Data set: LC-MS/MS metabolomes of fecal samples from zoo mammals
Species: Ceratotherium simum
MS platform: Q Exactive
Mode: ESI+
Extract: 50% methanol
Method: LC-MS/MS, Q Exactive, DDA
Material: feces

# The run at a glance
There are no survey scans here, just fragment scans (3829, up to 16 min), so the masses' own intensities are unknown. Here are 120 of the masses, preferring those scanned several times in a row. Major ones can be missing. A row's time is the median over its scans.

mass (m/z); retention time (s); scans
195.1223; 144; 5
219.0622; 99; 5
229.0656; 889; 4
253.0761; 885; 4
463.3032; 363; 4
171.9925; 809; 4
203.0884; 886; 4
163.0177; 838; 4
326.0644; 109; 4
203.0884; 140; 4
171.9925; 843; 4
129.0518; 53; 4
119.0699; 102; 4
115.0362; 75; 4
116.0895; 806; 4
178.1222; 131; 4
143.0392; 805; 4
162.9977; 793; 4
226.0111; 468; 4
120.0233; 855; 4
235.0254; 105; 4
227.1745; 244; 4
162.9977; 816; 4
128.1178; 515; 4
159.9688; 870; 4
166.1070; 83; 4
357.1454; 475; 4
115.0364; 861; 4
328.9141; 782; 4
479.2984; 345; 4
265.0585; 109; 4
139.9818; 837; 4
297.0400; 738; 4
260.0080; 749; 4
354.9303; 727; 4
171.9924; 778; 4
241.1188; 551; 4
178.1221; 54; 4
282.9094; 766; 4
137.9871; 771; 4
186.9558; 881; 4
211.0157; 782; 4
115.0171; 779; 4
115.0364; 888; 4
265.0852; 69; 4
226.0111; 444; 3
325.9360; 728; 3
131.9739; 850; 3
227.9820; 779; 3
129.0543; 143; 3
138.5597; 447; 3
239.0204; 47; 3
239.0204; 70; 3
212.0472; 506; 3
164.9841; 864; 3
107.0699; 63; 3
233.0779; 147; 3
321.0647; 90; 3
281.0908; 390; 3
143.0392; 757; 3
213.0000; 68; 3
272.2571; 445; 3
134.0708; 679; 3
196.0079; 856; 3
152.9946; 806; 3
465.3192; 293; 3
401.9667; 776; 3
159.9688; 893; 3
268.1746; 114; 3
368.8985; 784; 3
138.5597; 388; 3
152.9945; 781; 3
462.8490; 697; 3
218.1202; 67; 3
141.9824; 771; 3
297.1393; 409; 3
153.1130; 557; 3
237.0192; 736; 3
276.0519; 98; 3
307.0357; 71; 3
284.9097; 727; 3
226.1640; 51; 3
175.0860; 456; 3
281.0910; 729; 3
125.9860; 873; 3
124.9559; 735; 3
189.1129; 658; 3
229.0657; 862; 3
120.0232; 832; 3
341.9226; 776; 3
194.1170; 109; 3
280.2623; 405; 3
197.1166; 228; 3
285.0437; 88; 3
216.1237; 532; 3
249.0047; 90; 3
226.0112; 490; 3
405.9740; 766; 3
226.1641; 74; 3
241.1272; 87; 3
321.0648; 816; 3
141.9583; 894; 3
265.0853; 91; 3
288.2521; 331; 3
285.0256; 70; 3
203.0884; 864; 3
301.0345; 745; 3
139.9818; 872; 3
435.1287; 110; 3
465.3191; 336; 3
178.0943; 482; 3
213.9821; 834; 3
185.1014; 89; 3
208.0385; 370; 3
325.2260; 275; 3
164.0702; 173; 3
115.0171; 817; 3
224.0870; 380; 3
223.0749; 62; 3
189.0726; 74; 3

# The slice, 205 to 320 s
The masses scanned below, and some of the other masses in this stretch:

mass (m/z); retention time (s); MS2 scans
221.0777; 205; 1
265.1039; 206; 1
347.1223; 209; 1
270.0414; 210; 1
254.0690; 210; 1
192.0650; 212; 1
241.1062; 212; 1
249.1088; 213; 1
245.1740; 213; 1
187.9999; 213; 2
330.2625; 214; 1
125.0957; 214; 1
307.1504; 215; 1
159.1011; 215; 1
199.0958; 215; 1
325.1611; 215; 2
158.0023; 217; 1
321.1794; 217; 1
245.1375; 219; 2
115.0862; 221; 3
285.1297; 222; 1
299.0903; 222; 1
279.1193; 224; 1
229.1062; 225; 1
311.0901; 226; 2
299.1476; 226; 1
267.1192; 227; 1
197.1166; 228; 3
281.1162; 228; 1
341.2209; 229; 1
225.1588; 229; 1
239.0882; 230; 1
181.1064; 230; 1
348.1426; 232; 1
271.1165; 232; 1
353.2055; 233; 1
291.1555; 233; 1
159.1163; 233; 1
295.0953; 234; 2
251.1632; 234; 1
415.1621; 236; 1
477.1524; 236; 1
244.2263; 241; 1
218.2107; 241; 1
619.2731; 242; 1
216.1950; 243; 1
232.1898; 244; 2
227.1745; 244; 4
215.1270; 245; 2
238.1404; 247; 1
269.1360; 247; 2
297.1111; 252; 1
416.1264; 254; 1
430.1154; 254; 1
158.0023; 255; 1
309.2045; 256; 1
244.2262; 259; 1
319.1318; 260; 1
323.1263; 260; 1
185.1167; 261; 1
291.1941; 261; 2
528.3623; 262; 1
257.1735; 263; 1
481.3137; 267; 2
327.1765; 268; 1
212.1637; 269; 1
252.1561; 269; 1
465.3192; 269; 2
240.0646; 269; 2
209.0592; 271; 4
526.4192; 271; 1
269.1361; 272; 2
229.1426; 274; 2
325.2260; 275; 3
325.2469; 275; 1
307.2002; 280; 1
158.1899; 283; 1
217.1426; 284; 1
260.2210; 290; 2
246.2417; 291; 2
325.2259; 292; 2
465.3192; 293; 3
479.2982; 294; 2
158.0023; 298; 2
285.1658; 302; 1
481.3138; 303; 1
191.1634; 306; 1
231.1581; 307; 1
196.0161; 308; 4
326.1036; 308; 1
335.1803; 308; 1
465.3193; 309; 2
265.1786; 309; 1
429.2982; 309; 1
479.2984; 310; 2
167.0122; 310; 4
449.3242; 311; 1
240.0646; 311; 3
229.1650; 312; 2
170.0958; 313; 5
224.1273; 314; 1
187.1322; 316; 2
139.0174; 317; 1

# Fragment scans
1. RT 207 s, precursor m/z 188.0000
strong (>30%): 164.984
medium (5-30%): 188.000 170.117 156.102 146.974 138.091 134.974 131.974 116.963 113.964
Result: Likely iron adduct ion: FeC5H10NO3+.

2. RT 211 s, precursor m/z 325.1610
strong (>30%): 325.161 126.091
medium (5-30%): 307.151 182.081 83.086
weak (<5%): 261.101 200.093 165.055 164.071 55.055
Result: Best ion formula, uncertain: C15H26NaO6+.

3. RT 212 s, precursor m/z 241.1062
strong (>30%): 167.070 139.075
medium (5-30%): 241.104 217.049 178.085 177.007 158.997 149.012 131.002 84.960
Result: C12H17O5+; most likely C12H16O5 as [M+H]+. No structure assigned.
Structure candidates for C12H16O5 [M+H]+, most likely first:
- 13% [2-(3,4-dimethoxyphenyl)-1,3-dioxolan-4-yl]methanol, COc1ccc(C2OCC(CO)O2)cc1OC
- 87% other
Assigned peaks:
- 241.104 C12H17O5+ precursor
- 167.070 C9H11O3+ loss of C3H6O2
- 139.075 C8H11O2+

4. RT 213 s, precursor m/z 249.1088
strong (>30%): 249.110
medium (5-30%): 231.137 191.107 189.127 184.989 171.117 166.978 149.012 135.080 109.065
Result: Ion formula C12H18NaO4+; adduct and structure open. Another ion of the same compound would help confirm this.
Assigned peaks:
- 249.110 C12H18NaO4+ precursor
- 191.107 C12H15O2+
- 135.080 C9H11O+
- 109.065 C7H9O+

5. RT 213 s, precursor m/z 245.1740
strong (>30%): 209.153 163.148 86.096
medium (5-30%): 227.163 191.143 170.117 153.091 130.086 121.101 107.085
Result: Precursor loses H2O to 227.163, 2 H2O to 209.153, 3 H2O to 191.143. Small ions: 170.117 C9H16NO2+, 86.096 C5H12N+. Often a marker: 86.096 (leucine or isoleucine immonium); isomers are possible.

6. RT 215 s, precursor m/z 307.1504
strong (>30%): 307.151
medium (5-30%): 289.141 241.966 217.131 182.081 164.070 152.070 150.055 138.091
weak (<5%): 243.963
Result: Ion formula C15H24NaO5+; adduct and structure open. Another ion of the same compound would help confirm this.

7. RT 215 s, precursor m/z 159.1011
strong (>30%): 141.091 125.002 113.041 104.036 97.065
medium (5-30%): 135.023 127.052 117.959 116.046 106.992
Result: C8H15O3+; most likely C8H14O3 as [M+H]+. No structure assigned.

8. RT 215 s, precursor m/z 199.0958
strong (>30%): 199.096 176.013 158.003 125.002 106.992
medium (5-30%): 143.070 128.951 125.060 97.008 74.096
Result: Best ion formula, uncertain: C10H15O4+. Another ion of the same compound would help confirm this. Much of the strong signal is not assigned to this ion.

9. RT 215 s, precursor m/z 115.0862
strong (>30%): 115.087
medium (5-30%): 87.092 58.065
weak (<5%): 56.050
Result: Tentatively 1,3-Dimethyl-2-imidazolidinone, CN1CCN(C)C1=O (C5H10N2O, [M+H]+).
Structure candidates for C5H10N2O [M+H]+, most likely first:
- 68% 1,3-Dimethyl-2-imidazolidinone, CN1CCN(C)C1=O
- 7% 1-methylpiperazin-2-one, CN1CCNCC1=O
- 25% other
Assigned peaks:
- 115.087 C5H11N2O+ precursor
- 87.092 C4H11N2+ loss of CO
- 58.065 C3H8N+ loss of C2H3NO
- 56.050 C3H6N+ loss of C2H5NO

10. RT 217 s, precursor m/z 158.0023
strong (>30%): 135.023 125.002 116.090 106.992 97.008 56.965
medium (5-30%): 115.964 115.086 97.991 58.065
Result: Likely calcium adduct ion: CaC6H4N3+.

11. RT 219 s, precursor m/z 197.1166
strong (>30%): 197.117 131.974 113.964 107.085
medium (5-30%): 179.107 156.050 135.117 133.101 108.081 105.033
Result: Ion formula C11H17O3+; adduct and structure open.

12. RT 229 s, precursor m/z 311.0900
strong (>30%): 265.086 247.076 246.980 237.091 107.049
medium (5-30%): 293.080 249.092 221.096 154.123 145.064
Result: Ion formula C18H15O5+; adduct and structure open.
Assigned peaks:
- 293.080 C18H13O4+ loss of H2O
- 265.086 C17H13O3+ loss of CH2O2
- 249.092 C17H13O2+ loss of CH2O3
- 247.076 C17H11O2+ loss of CH2O2 + H2O
- 237.091 C16H13O2+ loss of C2H2O3
- 221.096 C16H13O+ loss of C2H2O4
- 145.064 C10H9O+
- 107.049 C7H7O+

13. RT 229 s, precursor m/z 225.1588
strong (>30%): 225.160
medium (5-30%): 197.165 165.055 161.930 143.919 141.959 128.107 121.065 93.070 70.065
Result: Best ion formula, uncertain: C12H21N2O2+. Another ion of the same compound would help confirm this.
Assigned peaks:
- 225.160 C12H21N2O2+ precursor
- 197.165 C11H21N2O+ loss of CO
- 128.107 C7H14NO+ loss of C5H7NO
- 121.065 C8H9O+
- 93.070 C7H9+
- 70.065 C4H8N+

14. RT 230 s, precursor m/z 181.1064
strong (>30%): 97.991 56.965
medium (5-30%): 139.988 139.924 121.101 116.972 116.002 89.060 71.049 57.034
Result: C7H17O5+; most likely C7H16O5 as [M+H]+. No structure assigned. Much of the strong signal is not assigned to this ion.

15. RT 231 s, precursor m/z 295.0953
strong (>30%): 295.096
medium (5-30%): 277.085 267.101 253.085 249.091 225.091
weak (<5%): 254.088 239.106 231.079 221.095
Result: Ion formula C18H15O4+; adduct and structure open.
Assigned peaks:
- 295.096 C18H15O4+ precursor
- 277.085 C18H13O3+ loss of H2O
- 267.101 C17H15O3+ loss of CO
- 253.085 C16H13O3+ loss of C2H2O
- 249.091 C17H13O2+ loss of CH2O2
- 239.106 C16H15O2+ loss of C2O2
- 225.091 C15H13O2+ loss of C3H2O2
- 221.095 C16H13O+ loss of C2H2O3

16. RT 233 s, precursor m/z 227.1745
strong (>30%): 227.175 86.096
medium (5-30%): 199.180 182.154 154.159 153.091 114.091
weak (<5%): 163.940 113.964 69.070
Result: C12H23N2O2+; most likely C12H22N2O2 as [M+H]+. No structure assigned. Likely class: Carboxylic acids and derivatives.
Structure candidates for C12H22N2O2 [M+H]+, most likely first:
- 51% Cyclo(L-leucyl-leucyl), CC(C)CC1NC(=O)C(CC(C)C)NC1=O
- 4% Cyclo-(Leu-Ile), CCC(C)C1N=C(O)C(CC(C)C)N=C1O
- 45% other
Assigned peaks:
- 227.175 C12H23N2O2+ precursor
- 199.180 C11H23N2O+ loss of CO
- 182.154 C11H20NO+ loss of CH3NO
- 154.159 C10H20N+ loss of C2H3NO2
- 153.091 C9H13O2+ loss of C3H10N2
- 114.091 C6H12NO+
- 86.096 C5H12N+

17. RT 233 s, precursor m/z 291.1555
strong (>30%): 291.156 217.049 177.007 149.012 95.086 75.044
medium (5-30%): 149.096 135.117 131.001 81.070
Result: Best ion formula, uncertain: C15H24NaO4+. Another ion of the same compound would help confirm this.
Assigned peaks:
- 291.156 C15H24NaO4+ precursor
- 149.096 C10H13O+
- 135.117 C10H15+
- 95.086 C7H11+
- 81.070 C6H9+
- 75.044 C3H7O2+

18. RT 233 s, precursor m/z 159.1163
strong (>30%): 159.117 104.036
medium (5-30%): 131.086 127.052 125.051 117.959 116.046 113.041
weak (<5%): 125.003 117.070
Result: Best ion formula, uncertain: C12H15+. Possibly formed in the source.

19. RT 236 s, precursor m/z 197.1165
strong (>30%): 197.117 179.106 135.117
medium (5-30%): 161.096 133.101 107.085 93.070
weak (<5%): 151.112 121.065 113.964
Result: [M+H]+, C11H16O3, CC1(C)CC(O)CC2(C)OC(=O)C=C12, Loliolide [level 2].
Assigned peaks:
- 197.117 C11H17O3+ precursor
- 179.106 C11H15O2+ loss of H2O
- 161.096 C11H13O+ loss of 2 H2O
- 151.112 C10H15O+ loss of CH2O2
- 135.117 C10H15+ loss of CH2O3
- 133.101 C10H13+ loss of CH2O2 + H2O
- 121.065 C8H9O+ loss of C3H8O2
- 107.085 C8H11+ loss of C3H6O3
- 93.070 C7H9+

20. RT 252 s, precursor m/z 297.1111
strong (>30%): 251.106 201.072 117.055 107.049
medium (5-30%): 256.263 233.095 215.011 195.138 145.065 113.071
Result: Ion formula C18H17O4+; adduct and structure open.
Structure candidates for C18H16O4 [M+H]+, most likely first:
- 9% O=C(O)C(C(=O)Oc1ccc2c(c1)CCC2)c1ccccc1
- 8% CCC1(C(=O)O)C(=O)c2ccccc2C1c1ccc(O)cc1
- 83% other
Assigned peaks:
- 251.106 C17H15O2+ loss of CH2O2
- 233.095 C17H13O+ loss of CH2O2 + H2O
- 145.065 C10H9O+
- 117.055 C5H9O3+
- 107.049 C7H7O+

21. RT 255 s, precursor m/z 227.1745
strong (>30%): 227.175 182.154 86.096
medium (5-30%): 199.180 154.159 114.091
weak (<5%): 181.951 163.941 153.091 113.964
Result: Ion formula C12H23N2O2+; adduct and structure open. Likely class: Carboxylic acids and derivatives.
Assigned peaks:
- 227.175 C12H23N2O2+ precursor
- 199.180 C11H23N2O+ loss of CO
- 182.154 C11H20NO+ loss of CH3NO
- 154.159 C10H20N+ loss of C2H3NO2
- 114.091 C6H12NO+
- 86.096 C5H12N+

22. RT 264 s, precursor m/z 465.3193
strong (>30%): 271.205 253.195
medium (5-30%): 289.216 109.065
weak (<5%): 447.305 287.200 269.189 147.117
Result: Ion formula C27H45O6+; adduct and structure open.
Assigned peaks:
- 289.216 C19H29O2+
- 271.205 C19H27O+
- 253.195 C19H25+
- 109.065 C7H9O+

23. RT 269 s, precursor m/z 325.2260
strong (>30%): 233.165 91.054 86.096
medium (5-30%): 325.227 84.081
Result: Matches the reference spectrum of Denatonium. Formula C21H29N2O, ion [M]+, structure CC[N+](CC)(CC(=O)Nc1c(C)cccc1C)Cc1ccccc1. Class: Organic acids and derivatives / Carboxylic acids and derivatives.
Assigned peaks:
- 325.227 C21H29N2O+ precursor
- 233.165 C14H21N2O+ loss of C7H8
- 91.054 C7H7+ benzyl/tropylium
- 86.096 C5H12N+
- 84.081 C5H10N+

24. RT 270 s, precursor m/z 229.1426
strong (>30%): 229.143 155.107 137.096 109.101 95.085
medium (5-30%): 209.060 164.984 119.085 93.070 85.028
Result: C12H21O4+; most likely C12H20O4 as [M+H]+. No structure assigned.
Assigned peaks:
- 229.143 C12H21O4+ precursor
- 155.107 C9H15O2+ loss of C3H6O2
- 137.096 C9H13O+ loss of C3H8O3
- 119.085 C9H11+
- 109.101 C8H13+
- 95.085 C7H11+
- 93.070 C7H9+
- 85.028 C4H5O2+

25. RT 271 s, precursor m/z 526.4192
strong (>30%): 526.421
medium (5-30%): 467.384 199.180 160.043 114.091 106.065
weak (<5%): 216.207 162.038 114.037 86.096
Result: Small ions: 114.091 C6H12NO+, 106.065 C7H8N+, 86.096 C5H12N+. Often a marker: 86.096 (leucine or isoleucine immonium); isomers are possible.

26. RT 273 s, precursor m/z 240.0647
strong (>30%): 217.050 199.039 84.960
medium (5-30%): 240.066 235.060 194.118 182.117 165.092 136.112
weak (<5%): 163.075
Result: Likely calcium adduct ion: CaC8H14N3O3+. A better scan would help confirm this.

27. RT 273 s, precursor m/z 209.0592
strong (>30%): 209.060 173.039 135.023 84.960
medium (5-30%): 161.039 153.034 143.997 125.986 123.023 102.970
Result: Likely calcium adduct ion: CaC8H13N2O2+. A better scan would help confirm this.

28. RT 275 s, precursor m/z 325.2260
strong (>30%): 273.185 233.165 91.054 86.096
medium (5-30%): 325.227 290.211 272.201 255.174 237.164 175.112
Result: Likely Denatonium, CC[N+](CC)(CC(=O)Nc1c(C)cccc1C)Cc1ccccc1 (C21H29N2O, [M]+).
Structure candidates for C21H29N2O [M]+, most likely first:
- 83% Denatonium, CC[N+](CC)(CC(=O)Nc1c(C)cccc1C)Cc1ccccc1
- 17% other
Assigned peaks:
- 325.227 C21H29N2O+ precursor
- 272.201 C18H26NO+ loss of C3H3N
- 255.174 C18H23O+ loss of C3H6N2
- 237.164 C18H21+ loss of C3H8N2O
- 233.165 C14H21N2O+ loss of C7H8
- 175.112 C12H15O+
- 91.054 C7H7+ benzyl/tropylium
- 86.096 C5H12N+

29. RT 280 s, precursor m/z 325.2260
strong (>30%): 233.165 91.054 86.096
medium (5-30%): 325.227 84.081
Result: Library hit: Denatonium; C21H29N2O; [M]+; CC[N+](CC)(CC(=O)Nc1c(C)cccc1C)Cc1ccccc1.
Assigned peaks:
- 325.227 C21H29N2O+ precursor
- 233.165 C14H21N2O+ loss of C7H8
- 91.054 C7H7+ benzyl/tropylium
- 86.096 C5H12N+
- 84.081 C5H10N+

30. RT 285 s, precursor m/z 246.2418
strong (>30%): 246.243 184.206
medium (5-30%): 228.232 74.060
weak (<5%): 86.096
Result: C14H32NO2+; most likely C14H31NO2 as [M+H]+. No structure assigned.
Assigned peaks:
- 246.243 C14H32NO2+ precursor
- 228.232 C14H30NO+ loss of H2O
- 184.206 C12H26N+ loss of C2H6O2
- 74.060 C3H8NO+

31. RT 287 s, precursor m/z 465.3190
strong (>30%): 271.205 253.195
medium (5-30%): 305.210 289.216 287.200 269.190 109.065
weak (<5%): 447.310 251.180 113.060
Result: Ion formula C27H45O6+; adduct and structure open.
Assigned peaks:
- 447.310 C27H43O5+ loss of H2O
- 305.210 C19H29O3+
- 289.216 C19H29O2+
- 287.200 C19H27O2+
- 271.205 C19H27O+
- 253.195 C19H25+
- 109.065 C7H9O+

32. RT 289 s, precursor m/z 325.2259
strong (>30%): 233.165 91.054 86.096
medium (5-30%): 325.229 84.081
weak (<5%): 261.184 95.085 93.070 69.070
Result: C21H29N2O, seen as [M]+; assigned to Denatonium, CC[N+](CC)(CC(=O)Nc1c(C)cccc1C)Cc1ccccc1.
Structure candidates for C21H29N2O [M]+, most likely first:
- 90% Denatonium, CC[N+](CC)(CC(=O)Nc1c(C)cccc1C)Cc1ccccc1
- 10% other
Assigned peaks:
- 325.229 C21H29N2O+ precursor
- 233.165 C14H21N2O+ loss of C7H8
- 91.054 C7H7+ benzyl/tropylium
- 86.096 C5H12N+
- 84.081 C5H10N+

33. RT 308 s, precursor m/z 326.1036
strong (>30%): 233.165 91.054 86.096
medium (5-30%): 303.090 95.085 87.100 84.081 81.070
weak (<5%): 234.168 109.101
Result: Small ions: 95.085 C7H11+, 91.054 C7H7+, 86.096 C5H12N+, 84.081 C5H10N+, 81.070 C6H9+. Often a marker: 91.054 (benzyl or tropylium), 86.096 (leucine or isoleucine immonium); isomers are possible.

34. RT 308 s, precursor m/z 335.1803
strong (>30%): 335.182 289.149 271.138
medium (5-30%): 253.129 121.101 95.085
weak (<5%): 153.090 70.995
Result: Small ions: 121.101 C9H13+, 95.085 C7H11+.

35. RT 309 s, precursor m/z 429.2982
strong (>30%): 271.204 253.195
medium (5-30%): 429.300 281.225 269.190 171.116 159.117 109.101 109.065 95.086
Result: C27H41O4+; most likely C27H40O4 as [M+H]+. No structure assigned.
Structure candidates for C27H40O4 [M+H]+, most likely first:
- 8% Neoruscogenin, C=C1CCC2(OC1)OC1CC3C4CC=C5CC(O)CC(O)C5(C)C4CCC3(C)C1C2C
- 6% CC1COC2(OC3CC4C5CC(O)C6CC=CCC6(C)C5CCC4(C)C3C2C)C(=O)C1
- 5% C=C1COC2(OC3CC4C5CC=C6CC(O)CCC6(C)C5CCC4(C)C3C2C)C(O)C1 (in silico)
- 81% other
Assigned peaks:
- 429.300 C27H41O4+ precursor
- 269.190 C19H25O+
- 253.195 C19H25+
- 171.116 C13H15+
- 159.117 C12H15+
- 109.101 C8H13+
- 109.065 C7H9O+
- 95.086 C7H11+

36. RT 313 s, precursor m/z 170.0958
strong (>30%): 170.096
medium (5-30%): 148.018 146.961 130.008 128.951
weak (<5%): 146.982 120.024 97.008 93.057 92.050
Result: Best ion formula, uncertain: C12H12N+.

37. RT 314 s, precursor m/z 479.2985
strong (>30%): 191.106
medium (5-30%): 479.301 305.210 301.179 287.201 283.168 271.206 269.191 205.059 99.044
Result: Best ion formula, uncertain: C27H43O7+.
Assigned peaks:
- 479.301 C27H43O7+ precursor
- 305.210 C19H29O3+
- 301.179 C19H25O3+
- 287.201 C19H27O2+
- 271.206 C19H27O+
- 191.106 C12H15O2+
- 99.044 C5H7O2+

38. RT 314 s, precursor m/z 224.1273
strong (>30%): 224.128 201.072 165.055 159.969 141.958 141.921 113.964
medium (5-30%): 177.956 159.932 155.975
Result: Best ion formula, uncertain: C12H18NO3+. This spectrum alone may not be enough to confirm it. Much of the strong signal is not assigned to this ion.

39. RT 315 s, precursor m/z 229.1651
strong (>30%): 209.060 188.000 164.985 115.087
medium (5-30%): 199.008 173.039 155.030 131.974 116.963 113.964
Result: Ion formula C10H21N4O2+; adduct and structure open. A better scan would help confirm this. Much of the strong signal is not assigned to this ion.

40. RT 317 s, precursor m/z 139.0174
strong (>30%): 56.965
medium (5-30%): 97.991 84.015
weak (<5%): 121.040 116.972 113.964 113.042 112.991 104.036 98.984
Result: Likely calcium adduct ion: CaC4H7N2O+.

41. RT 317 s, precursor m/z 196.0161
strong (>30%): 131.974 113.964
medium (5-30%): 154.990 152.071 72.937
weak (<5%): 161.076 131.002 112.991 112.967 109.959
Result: Likely iron adduct ion: FeC6H10N3O+.

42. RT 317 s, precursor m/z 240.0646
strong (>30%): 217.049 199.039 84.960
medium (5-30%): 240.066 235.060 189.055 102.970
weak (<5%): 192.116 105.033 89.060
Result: Likely calcium adduct ion: CaC8H14N3O3+.

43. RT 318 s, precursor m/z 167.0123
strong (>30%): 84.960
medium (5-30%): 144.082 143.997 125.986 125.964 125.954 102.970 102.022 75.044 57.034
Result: Likely calcium adduct ion: CaC5H7N2O2+.

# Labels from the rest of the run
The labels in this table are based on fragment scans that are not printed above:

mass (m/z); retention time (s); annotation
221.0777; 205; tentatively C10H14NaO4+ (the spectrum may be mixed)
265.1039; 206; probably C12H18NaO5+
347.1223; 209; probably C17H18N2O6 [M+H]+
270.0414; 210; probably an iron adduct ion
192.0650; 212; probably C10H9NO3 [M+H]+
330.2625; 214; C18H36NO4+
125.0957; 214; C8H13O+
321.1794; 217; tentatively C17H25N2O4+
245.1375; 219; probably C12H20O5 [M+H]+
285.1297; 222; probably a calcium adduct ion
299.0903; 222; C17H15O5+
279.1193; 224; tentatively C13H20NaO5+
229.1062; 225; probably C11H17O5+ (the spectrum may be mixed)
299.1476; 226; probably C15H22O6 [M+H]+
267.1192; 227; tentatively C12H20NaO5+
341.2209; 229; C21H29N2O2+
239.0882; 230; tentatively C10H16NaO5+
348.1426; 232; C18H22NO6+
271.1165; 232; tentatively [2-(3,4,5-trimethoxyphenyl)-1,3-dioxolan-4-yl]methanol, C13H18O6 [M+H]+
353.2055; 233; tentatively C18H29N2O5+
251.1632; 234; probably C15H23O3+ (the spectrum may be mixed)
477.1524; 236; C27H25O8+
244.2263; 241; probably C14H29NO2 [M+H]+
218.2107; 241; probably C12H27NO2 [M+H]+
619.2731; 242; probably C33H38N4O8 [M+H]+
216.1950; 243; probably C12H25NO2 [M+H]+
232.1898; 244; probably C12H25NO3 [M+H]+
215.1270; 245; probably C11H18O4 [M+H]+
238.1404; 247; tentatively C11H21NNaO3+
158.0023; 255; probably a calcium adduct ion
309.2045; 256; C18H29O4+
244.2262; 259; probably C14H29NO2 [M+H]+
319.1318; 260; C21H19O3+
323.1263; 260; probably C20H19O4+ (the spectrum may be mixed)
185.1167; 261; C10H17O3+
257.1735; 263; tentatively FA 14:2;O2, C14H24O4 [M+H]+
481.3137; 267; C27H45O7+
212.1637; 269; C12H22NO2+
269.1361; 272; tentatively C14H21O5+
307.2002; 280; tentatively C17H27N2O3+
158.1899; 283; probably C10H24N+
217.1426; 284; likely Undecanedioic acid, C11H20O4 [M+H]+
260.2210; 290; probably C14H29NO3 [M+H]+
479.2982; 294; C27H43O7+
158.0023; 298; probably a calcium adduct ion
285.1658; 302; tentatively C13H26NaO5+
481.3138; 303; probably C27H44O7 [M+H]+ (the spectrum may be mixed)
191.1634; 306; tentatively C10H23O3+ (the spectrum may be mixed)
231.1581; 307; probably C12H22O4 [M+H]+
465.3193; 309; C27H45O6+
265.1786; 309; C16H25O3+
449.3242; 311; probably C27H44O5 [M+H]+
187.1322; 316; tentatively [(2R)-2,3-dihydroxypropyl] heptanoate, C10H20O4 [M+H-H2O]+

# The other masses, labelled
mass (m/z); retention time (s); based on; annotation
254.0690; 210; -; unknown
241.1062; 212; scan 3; probably C12H16O5 [M+H]+
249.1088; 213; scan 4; probably C12H18NaO4+
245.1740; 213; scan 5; unknown
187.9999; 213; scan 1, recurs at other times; probably an iron adduct ion (perhaps background, or a peak's tail)
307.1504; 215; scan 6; probably C15H24NaO5+
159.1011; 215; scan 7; probably C8H14O3 [M+H]+
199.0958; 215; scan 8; tentatively C10H15O4+ (the spectrum may be mixed)
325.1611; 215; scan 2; tentatively C15H26NaO6+
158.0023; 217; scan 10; probably a calcium adduct ion
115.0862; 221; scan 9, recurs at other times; tentatively 1,3-Dimethyl-2-imidazolidinone, C5H10N2O [M+H]+ (perhaps background, or a peak's tail)
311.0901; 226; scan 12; C18H15O5+
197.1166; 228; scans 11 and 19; putatively Loliolide, C11H16O3 [M+H]+
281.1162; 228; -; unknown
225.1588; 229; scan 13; tentatively C12H21N2O2+
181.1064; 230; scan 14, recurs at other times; probably C7H16O5 [M+H]+ (the spectrum may be mixed) (perhaps background, or a peak's tail)
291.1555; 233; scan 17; tentatively C15H24NaO4+
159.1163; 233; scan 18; tentatively C12H15+
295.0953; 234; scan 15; C18H15O4+
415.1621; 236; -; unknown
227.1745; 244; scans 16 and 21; probably C12H22N2O2 [M+H]+
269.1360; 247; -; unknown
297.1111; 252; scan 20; C18H17O4+
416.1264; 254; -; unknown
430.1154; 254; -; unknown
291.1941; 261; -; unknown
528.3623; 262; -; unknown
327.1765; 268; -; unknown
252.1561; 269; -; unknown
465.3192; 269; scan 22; C27H45O6+
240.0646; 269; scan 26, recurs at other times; probably a calcium adduct ion (perhaps background, or a peak's tail)
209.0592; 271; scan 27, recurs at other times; probably a calcium adduct ion (perhaps background, or a peak's tail)
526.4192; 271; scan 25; unknown
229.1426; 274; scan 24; probably C12H20O4 [M+H]+
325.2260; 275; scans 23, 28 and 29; putatively Denatonium, C21H29N2O [M]+, usually a lab contaminant
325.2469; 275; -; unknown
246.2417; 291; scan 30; probably C14H31NO2 [M+H]+
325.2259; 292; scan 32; Denatonium, C21H29N2O [M]+, usually a lab contaminant
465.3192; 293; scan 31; C27H45O6+
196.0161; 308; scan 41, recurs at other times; probably an iron adduct ion (perhaps background, or a peak's tail)
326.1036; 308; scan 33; unknown
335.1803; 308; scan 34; unknown
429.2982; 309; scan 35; probably C27H40O4 [M+H]+
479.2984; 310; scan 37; tentatively C27H43O7+
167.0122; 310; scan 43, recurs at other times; probably a calcium adduct ion (perhaps background, or a peak's tail)
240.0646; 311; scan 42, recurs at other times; probably a calcium adduct ion (perhaps background, or a peak's tail)
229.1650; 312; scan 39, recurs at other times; probably C10H21N4O2+ (the spectrum may be mixed) (perhaps background, or a peak's tail)
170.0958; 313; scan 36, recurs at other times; tentatively C12H12N+ (perhaps background, or a peak's tail)
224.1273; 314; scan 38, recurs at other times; tentatively C12H18NO3+ (the spectrum may be mixed) (perhaps background, or a peak's tail)
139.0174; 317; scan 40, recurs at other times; probably a calcium adduct ion (perhaps background, or a peak's tail)